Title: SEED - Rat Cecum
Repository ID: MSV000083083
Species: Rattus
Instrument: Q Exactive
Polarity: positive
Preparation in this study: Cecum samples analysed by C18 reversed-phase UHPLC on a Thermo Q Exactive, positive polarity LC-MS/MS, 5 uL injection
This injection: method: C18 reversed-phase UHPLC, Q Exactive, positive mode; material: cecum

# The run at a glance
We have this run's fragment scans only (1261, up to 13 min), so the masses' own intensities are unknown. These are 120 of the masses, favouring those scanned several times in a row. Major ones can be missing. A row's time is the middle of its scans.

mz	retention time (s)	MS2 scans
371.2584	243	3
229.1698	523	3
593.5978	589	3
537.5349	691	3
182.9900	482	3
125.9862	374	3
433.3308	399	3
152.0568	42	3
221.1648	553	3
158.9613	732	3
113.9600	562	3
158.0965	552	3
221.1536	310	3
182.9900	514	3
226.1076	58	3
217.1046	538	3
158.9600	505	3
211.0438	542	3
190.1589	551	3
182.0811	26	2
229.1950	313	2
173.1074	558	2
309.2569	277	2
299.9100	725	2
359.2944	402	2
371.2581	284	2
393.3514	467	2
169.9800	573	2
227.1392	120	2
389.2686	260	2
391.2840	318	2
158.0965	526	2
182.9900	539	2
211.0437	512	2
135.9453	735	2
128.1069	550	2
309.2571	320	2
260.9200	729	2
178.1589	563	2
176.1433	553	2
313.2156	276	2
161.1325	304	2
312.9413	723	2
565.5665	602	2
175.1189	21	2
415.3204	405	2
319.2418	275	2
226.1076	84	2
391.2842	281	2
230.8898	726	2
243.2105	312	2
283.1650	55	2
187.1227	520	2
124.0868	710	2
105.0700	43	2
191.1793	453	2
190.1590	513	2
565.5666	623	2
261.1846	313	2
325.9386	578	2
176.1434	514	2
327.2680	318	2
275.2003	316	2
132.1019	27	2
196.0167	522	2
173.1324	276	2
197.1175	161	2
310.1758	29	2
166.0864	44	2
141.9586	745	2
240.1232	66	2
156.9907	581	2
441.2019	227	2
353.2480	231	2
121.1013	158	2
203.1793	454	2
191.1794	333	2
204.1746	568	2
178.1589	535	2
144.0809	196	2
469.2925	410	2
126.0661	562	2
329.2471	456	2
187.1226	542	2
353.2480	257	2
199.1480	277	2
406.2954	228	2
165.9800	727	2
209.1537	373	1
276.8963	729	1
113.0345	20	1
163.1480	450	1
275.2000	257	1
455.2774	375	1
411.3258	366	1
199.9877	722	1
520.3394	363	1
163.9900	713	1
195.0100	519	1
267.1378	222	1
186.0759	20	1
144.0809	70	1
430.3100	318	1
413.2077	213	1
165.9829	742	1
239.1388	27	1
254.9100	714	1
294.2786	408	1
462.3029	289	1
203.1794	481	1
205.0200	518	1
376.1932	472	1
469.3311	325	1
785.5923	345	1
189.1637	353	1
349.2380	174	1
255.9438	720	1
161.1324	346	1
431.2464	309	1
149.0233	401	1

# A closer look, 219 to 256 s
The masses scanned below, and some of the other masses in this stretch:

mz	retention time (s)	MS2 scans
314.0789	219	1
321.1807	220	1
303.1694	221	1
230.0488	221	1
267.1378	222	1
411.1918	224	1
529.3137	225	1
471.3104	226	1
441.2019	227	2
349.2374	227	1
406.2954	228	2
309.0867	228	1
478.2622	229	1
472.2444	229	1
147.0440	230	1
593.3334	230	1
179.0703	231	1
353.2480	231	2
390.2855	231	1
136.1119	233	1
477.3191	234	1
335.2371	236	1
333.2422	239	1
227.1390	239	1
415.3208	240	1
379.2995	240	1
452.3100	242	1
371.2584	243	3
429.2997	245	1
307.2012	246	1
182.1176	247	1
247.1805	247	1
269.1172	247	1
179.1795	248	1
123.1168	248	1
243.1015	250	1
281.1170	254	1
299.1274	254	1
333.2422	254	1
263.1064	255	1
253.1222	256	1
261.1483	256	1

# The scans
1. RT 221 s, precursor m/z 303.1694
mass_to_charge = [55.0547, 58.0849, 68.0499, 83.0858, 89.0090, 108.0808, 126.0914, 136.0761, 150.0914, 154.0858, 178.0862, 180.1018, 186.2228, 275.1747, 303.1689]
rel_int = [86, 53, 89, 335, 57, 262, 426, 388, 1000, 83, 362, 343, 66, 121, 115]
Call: Composition C17H23N2O3+; not identified further. (p = 0.99).
Fragment ions: 55.0547 C4H7+ | 68.0499 C4H6N+ | 83.0858 C6H11+ | 108.0808 C7H10N+ | 126.0914 C7H12NO+ | 136.0761 C8H10NO+ | 150.0914 C9H12NO+ | 154.0858 C8H12NO2+ | 178.0862 C10H12NO2+ | 180.1018 C10H14NO2+ | 275.1747 C16H23N2O2+ (loss of CO) | 303.1689 C17H23N2O3+ precursor

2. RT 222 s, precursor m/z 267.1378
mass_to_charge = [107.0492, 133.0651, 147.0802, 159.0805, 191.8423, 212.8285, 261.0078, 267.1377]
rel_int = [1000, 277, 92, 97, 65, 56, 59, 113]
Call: Composition C18H19O2+; not identified further. (p = 1.00).
Fragment ions: 107.0492 C7H7O+ | 133.0651 C9H9O+ | 147.0802 C10H11O+ | 159.0805 C11H11O+ | 267.1377 C18H19O2+ precursor

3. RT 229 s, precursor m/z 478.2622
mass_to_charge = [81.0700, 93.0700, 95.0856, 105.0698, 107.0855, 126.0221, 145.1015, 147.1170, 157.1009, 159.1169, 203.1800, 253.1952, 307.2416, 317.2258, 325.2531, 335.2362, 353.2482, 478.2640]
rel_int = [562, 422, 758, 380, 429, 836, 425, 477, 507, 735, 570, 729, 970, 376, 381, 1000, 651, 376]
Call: Composition C26H40NO5S+; not identified further. (p = 1.00). Class: Steroids and steroid derivatives.
Fragment ions: 81.0700 C6H9+ | 93.0700 C7H9+ | 95.0856 C7H11+ | 105.0698 C8H9+ | 107.0855 C8H11+ | 126.0221 C2H8NO3S+ | 145.1015 C11H13+ | 147.1170 C11H15+ | 157.1009 C12H13+ | 159.1169 C12H15+ | 203.1800 C15H23+ | 253.1952 C19H25+ | 307.2416 C23H31+ | 317.2258 C24H29+ | 325.2531 C23H33O+ | 335.2362 C24H31O+ | 353.2482 C24H33O2+ | 478.2640 C26H40NO5S+ precursor

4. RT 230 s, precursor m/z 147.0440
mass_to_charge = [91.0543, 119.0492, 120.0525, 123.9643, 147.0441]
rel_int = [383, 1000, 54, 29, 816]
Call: Composition C9H7O2+; not identified further. Possibly formed in the source. (p = 1.00).
Fragment ions: 91.0543 C7H7+ (loss of C2O2) | 119.0492 C8H7O+ (loss of CO) | 147.0441 C9H7O2+ precursor

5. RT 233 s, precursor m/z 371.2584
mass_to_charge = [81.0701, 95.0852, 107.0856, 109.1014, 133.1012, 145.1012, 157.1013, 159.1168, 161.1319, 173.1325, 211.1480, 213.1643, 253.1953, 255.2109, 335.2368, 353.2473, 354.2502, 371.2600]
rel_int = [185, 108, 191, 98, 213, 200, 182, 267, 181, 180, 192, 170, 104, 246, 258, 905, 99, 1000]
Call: Composition C24H35O3+; not identified further. (p = 1.00). Class: Steroids and steroid derivatives.
Fragment ions: 81.0701 C6H9+ | 95.0852 C7H11+ | 107.0856 C8H11+ | 109.1014 C8H13+ | 133.1012 C10H13+ | 145.1012 C11H13+ | 157.1013 C12H13+ | 159.1168 C12H15+ | 161.1319 C12H17+ | 173.1325 C13H17+ | 211.1480 C16H19+ | 213.1643 C16H21+ | 253.1953 C19H25+ | 255.2109 C19H27+ | 335.2368 C24H31O+ (loss of 2 H2O) | 353.2473 C24H33O2+ (loss of H2O) | 371.2600 C24H35O3+ precursor

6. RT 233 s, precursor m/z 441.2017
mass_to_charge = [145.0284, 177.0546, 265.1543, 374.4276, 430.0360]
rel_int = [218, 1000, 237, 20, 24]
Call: Diferuloyl putrescine, COc1cc(C=CC(=O)NCCCCNC(=O)C=Cc2ccc(O)c(OC)c2)ccc1O; C24H28N2O6, [M+H]+. No standard was run. (p = 0.94).
Chance of each structure for C24H28N2O6 [M+H]+: Diferuloyl putrescine, COc1cc(C=CC(=O)NCCCCNC(=O)C=Cc2ccc(O)c(OC)c2)ccc1O 94% | none of these 6%
Fragment ions: 145.0284 C9H5O2+ | 177.0546 C10H9O3+ feruloyl acylium | 265.1543 C14H21N2O3+

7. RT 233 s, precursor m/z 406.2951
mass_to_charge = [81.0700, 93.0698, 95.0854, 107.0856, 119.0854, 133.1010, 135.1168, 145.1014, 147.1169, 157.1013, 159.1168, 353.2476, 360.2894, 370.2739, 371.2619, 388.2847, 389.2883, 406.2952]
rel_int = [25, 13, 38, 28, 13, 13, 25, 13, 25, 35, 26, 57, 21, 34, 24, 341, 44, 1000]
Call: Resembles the [M+H]+ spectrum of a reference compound (COC(=O)CCC(C)C1CCC2C3CC(=O)C4CC(O)CCC4(C)C3CCC12C, m/z 405.2999); the precursor differs by +N -CH. Formula C24H39NO4, [M+H]+. The link is tentative.
Fragment ions: 81.0700 C6H9+ | 93.0698 C7H9+ | 95.0854 C7H11+ | 107.0856 C8H11+ | 119.0854 C9H11+ | 133.1010 C10H13+ | 135.1168 C10H15+ | 145.1014 C11H13+ | 147.1169 C11H15+ | 157.1013 C12H13+ | 159.1168 C12H15+ | 370.2739 C24H36NO2+ (loss of 2 H2O) | 388.2847 C24H38NO3+ (loss of H2O) | 406.2952 C24H40NO4+ precursor

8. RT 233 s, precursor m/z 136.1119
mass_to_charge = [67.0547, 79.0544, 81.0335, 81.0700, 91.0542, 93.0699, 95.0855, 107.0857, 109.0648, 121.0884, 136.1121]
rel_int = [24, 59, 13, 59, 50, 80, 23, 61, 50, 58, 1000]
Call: Composition C9H14N+; not identified further. (p = 1.00).
Fragment ions: 67.0547 C5H7+ (loss of C4H7N) | 79.0544 C6H7+ (loss of C3H7N) | 81.0700 C6H9+ (loss of C3H5N) | 91.0542 C7H7+ (loss of C2H7N) | 93.0699 C7H9+ (loss of C2H5N) | 95.0855 C7H11+ (loss of C2H3N) | 107.0857 C8H11+ (loss of CH3N) | 121.0884 C8H11N+• | 136.1121 C9H14N+ precursor

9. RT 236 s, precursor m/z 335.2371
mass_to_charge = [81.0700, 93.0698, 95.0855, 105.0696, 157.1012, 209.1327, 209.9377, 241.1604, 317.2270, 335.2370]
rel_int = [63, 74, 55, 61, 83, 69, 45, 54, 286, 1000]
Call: Ion formula probably C24H31O+. (p = 0.54).
Fragment ions: 81.0700 C6H9+ | 93.0698 C7H9+ | 95.0855 C7H11+ | 105.0696 C8H9+ | 157.1012 C12H13+ | 209.1327 C16H17+ | 317.2270 C24H29+ (loss of H2O) | 335.2370 C24H31O+ precursor

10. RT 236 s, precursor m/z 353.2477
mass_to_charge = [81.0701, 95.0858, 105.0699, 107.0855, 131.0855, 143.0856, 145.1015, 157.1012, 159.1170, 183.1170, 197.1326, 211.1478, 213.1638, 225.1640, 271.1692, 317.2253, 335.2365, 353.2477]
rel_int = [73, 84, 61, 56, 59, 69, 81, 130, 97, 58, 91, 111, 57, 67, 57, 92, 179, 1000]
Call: Composition C24H33O2+; not identified further. (p = 0.99). Class: Steroids and steroid derivatives. Possibly formed in the source.
Fragment ions: 81.0701 C6H9+ | 95.0858 C7H11+ | 105.0699 C8H9+ | 107.0855 C8H11+ | 131.0855 C10H11+ | 143.0856 C11H11+ | 145.1015 C11H13+ | 157.1012 C12H13+ | 159.1170 C12H15+ | 183.1170 C14H15+ | 197.1326 C15H17+ | 211.1478 C16H19+ | 213.1638 C16H21+ | 225.1640 C17H21+ | 271.1692 C18H23O2+ (loss of C6H10) | 317.2253 C24H29+ (loss of 2 H2O) | 335.2365 C24H31O+ (loss of H2O) | 353.2477 C24H33O2+ precursor

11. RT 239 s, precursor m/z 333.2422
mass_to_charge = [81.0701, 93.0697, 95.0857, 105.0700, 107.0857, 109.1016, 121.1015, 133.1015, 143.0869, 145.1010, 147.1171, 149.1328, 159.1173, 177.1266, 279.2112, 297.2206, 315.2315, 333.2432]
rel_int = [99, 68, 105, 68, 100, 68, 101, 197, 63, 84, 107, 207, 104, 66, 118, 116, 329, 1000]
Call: Ion C21H33O3+, likely [M+H]+ of C21H32O3; structure open. (p = 0.85).
Fragment ions: 81.0701 C6H9+ | 93.0697 C7H9+ | 95.0857 C7H11+ | 105.0700 C8H9+ | 107.0857 C8H11+ | 109.1016 C8H13+ | 121.1015 C9H13+ | 133.1015 C10H13+ | 145.1010 C11H13+ | 147.1171 C11H15+ | 149.1328 C11H17+ | 159.1173 C12H15+ | 177.1266 C12H17O+ | 279.2112 C21H27+ (loss of 3 H2O) | 297.2206 C21H29O+ (loss of 2 H2O) | 315.2315 C21H31O2+ (loss of H2O) | 333.2432 C21H33O3+ precursor

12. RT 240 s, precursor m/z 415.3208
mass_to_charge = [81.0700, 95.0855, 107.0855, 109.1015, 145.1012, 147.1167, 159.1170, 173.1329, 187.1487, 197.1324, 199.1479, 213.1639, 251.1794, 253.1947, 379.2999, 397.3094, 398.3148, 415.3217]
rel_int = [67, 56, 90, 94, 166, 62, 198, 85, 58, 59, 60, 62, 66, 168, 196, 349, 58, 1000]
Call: Composition C27H43O3+; not identified further. (p = 1.00). Class: Steroids and steroid derivatives.
Chance of each structure for C27H42O3 [M+H]+: CC1CCC2(OC1)OC1CC3C4CC=C5CC(O)CCC5(C)C4CCC3C1(C)C2C 9% | Pseudodiosgenin, CC1=C(CCC(C)CO)OC2CC3C4CC=C5CC(O)CCC5(C)C4CCC3(C)C12 5% | none of these 86%
Fragment ions: 81.0700 C6H9+ | 95.0855 C7H11+ | 107.0855 C8H11+ | 109.1015 C8H13+ | 145.1012 C11H13+ | 147.1167 C11H15+ | 159.1170 C12H15+ | 173.1329 C13H17+ | 187.1487 C14H19+ | 197.1324 C15H17+ | 199.1479 C15H19+ | 213.1639 C16H21+ | 253.1947 C19H25+ | 379.2999 C27H39O+ (loss of 2 H2O) | 397.3094 C27H41O2+ (loss of H2O) | 415.3217 C27H43O3+ precursor

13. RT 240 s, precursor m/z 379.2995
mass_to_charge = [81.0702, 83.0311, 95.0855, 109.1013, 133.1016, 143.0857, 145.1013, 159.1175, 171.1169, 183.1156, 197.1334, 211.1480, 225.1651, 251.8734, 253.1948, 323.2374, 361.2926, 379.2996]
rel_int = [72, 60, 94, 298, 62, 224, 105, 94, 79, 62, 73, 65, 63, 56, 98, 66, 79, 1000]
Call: Composition C27H39O+; not identified further. (p = 0.96).
Chance of each structure: C=C1CC(CC2CCC3C(=CC=C4CCCC(C)C4=C)CCCC23C)CC1=O as [M+H]+ 4% | diosgenin, CC1CCC2(OC1)OC1CC3C4CC=C5CC(O)CCC5(C)C4CCC3(C)C1C2C as [M+H-2H2O]+ 4% | C=C=CC=CC(CC)C1=CCC2C3CC=C4CC(O)CCC4(C)C3CCC12C as [M+H]+ 4% | none of these 88%
Fragment ions: 81.0702 C6H9+ | 95.0855 C7H11+ | 109.1013 C8H13+ | 133.1016 C10H13+ | 143.0857 C11H11+ | 145.1013 C11H13+ | 159.1175 C12H15+ | 171.1169 C13H15+ | 197.1334 C15H17+ | 211.1480 C16H19+ | 253.1948 C19H25+ | 323.2374 C23H31O+ (loss of C4H8) | 379.2996 C27H39O+ precursor

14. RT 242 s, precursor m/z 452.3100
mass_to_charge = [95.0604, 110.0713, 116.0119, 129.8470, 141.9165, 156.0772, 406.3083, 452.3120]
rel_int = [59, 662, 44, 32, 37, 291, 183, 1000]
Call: Ion C24H42N3O5+, likely [M+H]+ of C24H41N3O5; structure open. (p = 0.93). Class: Carboxylic acids and derivatives.
Chance of each structure for C24H41N3O5 [M+H]+: O=C(O)CCCCCCCCCCCCCCCCC(=O)NC(Cc1cnc[nH]1)C(=O)O (in silico) 12% | O=C(CCCCCCCC1OC1CCCCCCCCO)NC(Cc1cnc[nH]1)C(=O)O (in silico) 4% | none of these 84%
Fragment ions: 95.0604 C5H7N2+ | 110.0713 C5H8N3+ | 156.0772 C6H10N3O2+ | 452.3120 C24H42N3O5+ precursor

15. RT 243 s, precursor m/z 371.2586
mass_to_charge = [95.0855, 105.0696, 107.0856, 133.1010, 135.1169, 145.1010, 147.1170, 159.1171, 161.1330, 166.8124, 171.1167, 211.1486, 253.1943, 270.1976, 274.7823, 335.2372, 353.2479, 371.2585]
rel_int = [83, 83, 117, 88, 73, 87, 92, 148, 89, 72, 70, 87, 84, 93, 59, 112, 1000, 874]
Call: Composition C24H35O3+; not identified further. (p = 1.00). Class: Steroids and steroid derivatives.
Fragment ions: 95.0855 C7H11+ | 105.0696 C8H9+ | 107.0856 C8H11+ | 133.1010 C10H13+ | 135.1169 C10H15+ | 145.1010 C11H13+ | 147.1170 C11H15+ | 159.1171 C12H15+ | 161.1330 C12H17+ | 171.1167 C13H15+ | 211.1486 C16H19+ | 253.1943 C19H25+ | 335.2372 C24H31O+ (loss of 2 H2O) | 353.2479 C24H33O2+ (loss of H2O) | 371.2585 C24H35O3+ precursor

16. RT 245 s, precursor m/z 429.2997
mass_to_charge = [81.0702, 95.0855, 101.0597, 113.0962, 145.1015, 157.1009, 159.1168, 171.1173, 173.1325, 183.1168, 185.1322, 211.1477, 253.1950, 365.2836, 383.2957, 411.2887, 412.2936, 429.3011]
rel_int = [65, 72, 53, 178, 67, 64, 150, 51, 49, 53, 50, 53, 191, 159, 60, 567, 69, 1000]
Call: Composition C27H41O4+; not identified further. (p = 1.00).
Fragment ions: 81.0702 C6H9+ | 95.0855 C7H11+ | 101.0597 C5H9O2+ | 113.0962 C7H13O+ | 145.1015 C11H13+ | 157.1009 C12H13+ | 159.1168 C12H15+ | 171.1173 C13H15+ | 173.1325 C13H17+ | 183.1168 C14H15+ | 185.1322 C14H17+ | 211.1477 C16H19+ | 253.1950 C19H25+ | 365.2836 C26H37O+ (loss of CH2O2 + H2O) | 383.2957 C26H39O2+ (loss of CH2O2) | 411.2887 C27H39O3+ (loss of H2O) | 429.3011 C27H41O4+ precursor

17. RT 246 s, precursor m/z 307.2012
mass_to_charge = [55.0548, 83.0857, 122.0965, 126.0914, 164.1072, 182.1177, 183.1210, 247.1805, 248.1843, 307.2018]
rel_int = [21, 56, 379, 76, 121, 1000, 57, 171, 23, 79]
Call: Ion formula probably C17H27N2O3+. (p = 0.51).
Fragment ions: 83.0857 C6H11+ | 122.0965 C8H12N+ | 126.0914 C7H12NO+ | 164.1072 C10H14NO+ | 182.1177 C10H16NO2+ | 247.1805 C15H23N2O+ (loss of C2H4O2) | 307.2018 C17H27N2O3+ precursor

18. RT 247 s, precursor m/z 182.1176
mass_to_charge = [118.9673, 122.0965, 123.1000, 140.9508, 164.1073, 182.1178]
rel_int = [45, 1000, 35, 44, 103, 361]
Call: Ion C10H16NO2+, likely [M+H]+ of C10H15NO2; structure open. (p = 0.99).
Fragment ions: 122.0965 C8H12N+ (loss of C2H4O2) | 164.1073 C10H14NO+ (loss of H2O) | 182.1178 C10H16NO2+ precursor

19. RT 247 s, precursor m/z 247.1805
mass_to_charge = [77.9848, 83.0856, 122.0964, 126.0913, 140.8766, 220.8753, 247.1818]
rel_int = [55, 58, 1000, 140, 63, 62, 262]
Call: Composition C15H23N2O+; not identified further. (p = 0.98).
Fragment ions: 83.0856 C6H11+ | 122.0964 C8H12N+ | 126.0913 C7H12NO+ | 247.1818 C15H23N2O+ precursor

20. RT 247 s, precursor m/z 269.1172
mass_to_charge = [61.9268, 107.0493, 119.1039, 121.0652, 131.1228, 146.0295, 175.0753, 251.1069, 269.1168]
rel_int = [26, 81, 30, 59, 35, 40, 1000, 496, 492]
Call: Composition C17H17O3+; not identified further. (p = 1.00).
Fragment ions: 107.0493 C7H7O+ | 121.0652 C8H9O+ | 175.0753 C11H11O2+ (loss of C6H6O) | 251.1069 C17H15O2+ (loss of H2O) | 269.1168 C17H17O3+ precursor

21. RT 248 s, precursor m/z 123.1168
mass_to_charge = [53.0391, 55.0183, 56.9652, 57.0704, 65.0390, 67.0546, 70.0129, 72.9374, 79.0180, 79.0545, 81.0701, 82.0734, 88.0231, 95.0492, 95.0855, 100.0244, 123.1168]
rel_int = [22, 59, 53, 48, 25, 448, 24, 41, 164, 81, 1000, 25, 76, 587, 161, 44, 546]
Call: Composition C9H15+; not identified further. (p = 1.00).
Fragment ions: 57.0704 C4H9+ (loss of C5H6) | 67.0546 C5H7+ (loss of C4H8) | 79.0545 C6H7+ (loss of C3H8) | 81.0701 C6H9+ (loss of C3H6) | 95.0855 C7H11+ (loss of C2H4) | 123.1168 C9H15+ precursor

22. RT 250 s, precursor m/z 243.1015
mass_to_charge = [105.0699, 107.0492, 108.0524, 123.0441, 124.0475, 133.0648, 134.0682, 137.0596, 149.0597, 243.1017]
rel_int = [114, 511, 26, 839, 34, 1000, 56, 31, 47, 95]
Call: Equol, C15H14O3, [M+H]+, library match (level 2). SMILES Oc1ccc(C2COc3cc(O)ccc3C2)cc1.
Fragment ions: 105.0699 C8H9+ | 107.0492 C7H7O+ hydroxybenzyl | 123.0441 C7H7O2+ | 133.0648 C9H9O+ | 137.0596 C8H9O2+ | 149.0597 C9H9O2+ (loss of C6H6O) | 243.1017 C15H15O3+ precursor

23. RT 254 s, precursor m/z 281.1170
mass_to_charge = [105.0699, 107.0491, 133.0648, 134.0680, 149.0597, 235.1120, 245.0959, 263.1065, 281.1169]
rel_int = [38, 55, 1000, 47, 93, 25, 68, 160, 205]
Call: Composition C18H17O3+; not identified further. (p = 0.98).
Fragment ions: 107.0491 C7H7O+ | 133.0648 C9H9O+ | 149.0597 C9H9O2+ | 245.0959 C18H13O+ (loss of 2 H2O) | 263.1065 C18H15O2+ (loss of H2O) | 281.1169 C18H17O3+ precursor

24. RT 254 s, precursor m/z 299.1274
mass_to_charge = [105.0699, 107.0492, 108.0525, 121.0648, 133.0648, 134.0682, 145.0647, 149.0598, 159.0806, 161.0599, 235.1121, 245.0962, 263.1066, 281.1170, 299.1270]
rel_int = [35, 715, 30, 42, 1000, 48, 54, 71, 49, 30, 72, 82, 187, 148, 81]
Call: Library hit: Enterolactone; C18H18O4; [M+H]+; O=C1OCC(Cc2cccc(O)c2)C1Cc1cccc(O)c1.
Fragment ions: 105.0699 C8H9+ | 107.0492 C7H7O+ | 121.0648 C8H9O+ | 133.0648 C9H9O+ | 145.0647 C10H9O+ | 149.0598 C9H9O2+ | 159.0806 C11H11O+ | 161.0599 C10H9O2+ | 235.1121 C17H15O+ (loss of CH2O2 + H2O) | 245.0962 C18H13O+ (loss of 3 H2O) | 263.1066 C18H15O2+ (loss of 2 H2O) | 281.1170 C18H17O3+ (loss of H2O) | 299.1270 C18H19O4+ precursor

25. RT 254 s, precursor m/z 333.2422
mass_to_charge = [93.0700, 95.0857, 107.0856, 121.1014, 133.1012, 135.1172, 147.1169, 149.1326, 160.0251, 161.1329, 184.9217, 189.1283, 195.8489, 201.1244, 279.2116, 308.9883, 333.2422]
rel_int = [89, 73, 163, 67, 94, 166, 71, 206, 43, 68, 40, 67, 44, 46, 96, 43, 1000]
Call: Composition C21H33O3+; not identified further. (p = 1.00).
Fragment ions: 93.0700 C7H9+ | 95.0857 C7H11+ | 107.0856 C8H11+ | 121.1014 C9H13+ | 133.1012 C10H13+ | 135.1172 C10H15+ | 147.1169 C11H15+ | 149.1326 C11H17+ | 161.1329 C12H17+ | 189.1283 C13H17O+ | 279.2116 C21H27+ (loss of 3 H2O) | 333.2422 C21H33O3+ precursor

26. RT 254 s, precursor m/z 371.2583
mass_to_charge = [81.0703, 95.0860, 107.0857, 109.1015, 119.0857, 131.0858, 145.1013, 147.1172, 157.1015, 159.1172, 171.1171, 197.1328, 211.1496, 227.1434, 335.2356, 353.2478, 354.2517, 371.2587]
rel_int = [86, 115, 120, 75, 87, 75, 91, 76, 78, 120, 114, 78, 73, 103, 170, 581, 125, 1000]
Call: Composition C24H35O3+; not identified further. (p = 1.00). Class: Steroids and steroid derivatives.
Fragment ions: 81.0703 C6H9+ | 95.0860 C7H11+ | 107.0857 C8H11+ | 109.1015 C8H13+ | 119.0857 C9H11+ | 131.0858 C10H11+ | 145.1013 C11H13+ | 147.1172 C11H15+ | 157.1015 C12H13+ | 159.1172 C12H15+ | 171.1171 C13H15+ | 197.1328 C15H17+ | 227.1434 C16H19O+ | 353.2478 C24H33O2+ (loss of H2O) | 371.2587 C24H35O3+ precursor

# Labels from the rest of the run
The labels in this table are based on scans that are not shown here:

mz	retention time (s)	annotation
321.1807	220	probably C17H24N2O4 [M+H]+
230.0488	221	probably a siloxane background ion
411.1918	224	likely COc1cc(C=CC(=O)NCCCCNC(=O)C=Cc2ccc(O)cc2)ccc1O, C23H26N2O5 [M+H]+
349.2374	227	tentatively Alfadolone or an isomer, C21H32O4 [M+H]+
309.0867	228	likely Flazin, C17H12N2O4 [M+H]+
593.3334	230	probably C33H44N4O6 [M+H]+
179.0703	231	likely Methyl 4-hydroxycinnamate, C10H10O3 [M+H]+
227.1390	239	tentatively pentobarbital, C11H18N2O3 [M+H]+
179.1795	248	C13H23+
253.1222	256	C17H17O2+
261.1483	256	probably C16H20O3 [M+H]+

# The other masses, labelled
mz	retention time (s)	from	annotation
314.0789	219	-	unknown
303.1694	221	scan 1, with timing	probably [M+H-H2O]+ of the molecule that gives 321.1807 (C17H24N2O4)
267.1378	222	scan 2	C18H19O2+
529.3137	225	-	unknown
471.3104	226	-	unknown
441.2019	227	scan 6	Diferuloyl putrescine, C24H28N2O6 [M+H]+
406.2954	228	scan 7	probably C24H39NO4 [M+H]+
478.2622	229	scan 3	C26H40NO5S+
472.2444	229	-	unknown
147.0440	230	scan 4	C9H7O2+
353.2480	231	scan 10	C24H33O2+
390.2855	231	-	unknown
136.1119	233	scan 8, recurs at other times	C9H14N+ (perhaps background, or a peak's tail)
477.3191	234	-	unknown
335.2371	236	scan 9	tentatively C24H31O+
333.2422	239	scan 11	probably C21H32O3 [M+H]+
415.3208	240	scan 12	C27H43O3+
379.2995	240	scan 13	C27H39O+
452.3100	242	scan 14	probably C24H41N3O5 [M+H]+
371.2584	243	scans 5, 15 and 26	C24H35O3+
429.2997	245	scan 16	C27H41O4+
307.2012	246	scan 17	tentatively C17H27N2O3+
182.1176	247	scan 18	probably C10H15NO2 [M+H]+
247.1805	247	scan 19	C15H23N2O+
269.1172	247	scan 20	C17H17O3+
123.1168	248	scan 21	C9H15+
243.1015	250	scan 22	putatively Equol, C15H14O3 [M+H]+
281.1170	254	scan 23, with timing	probably [M+H-H2O]+ of the molecule that gives 299.1274 (putatively Enterolactone)
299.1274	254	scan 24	putatively Enterolactone, C18H18O4 [M+H]+
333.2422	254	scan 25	C21H33O3+
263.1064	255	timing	probably [M+H-2H2O]+ of the molecule that gives 299.1274 (putatively Enterolactone)

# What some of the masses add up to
- At 220 s, 2 masses probably come from one molecule, C17H24N2O4: 321.1807 [M+H]+ and 303.1694 [M+H-H2O]+.
- At 254 s, 3 masses probably come from one molecule, putatively Enterolactone (C18H18O4): 299.1274 [M+H]+, 281.1170 [M+H-H2O]+ and 263.1064 [M+H-2H2O]+.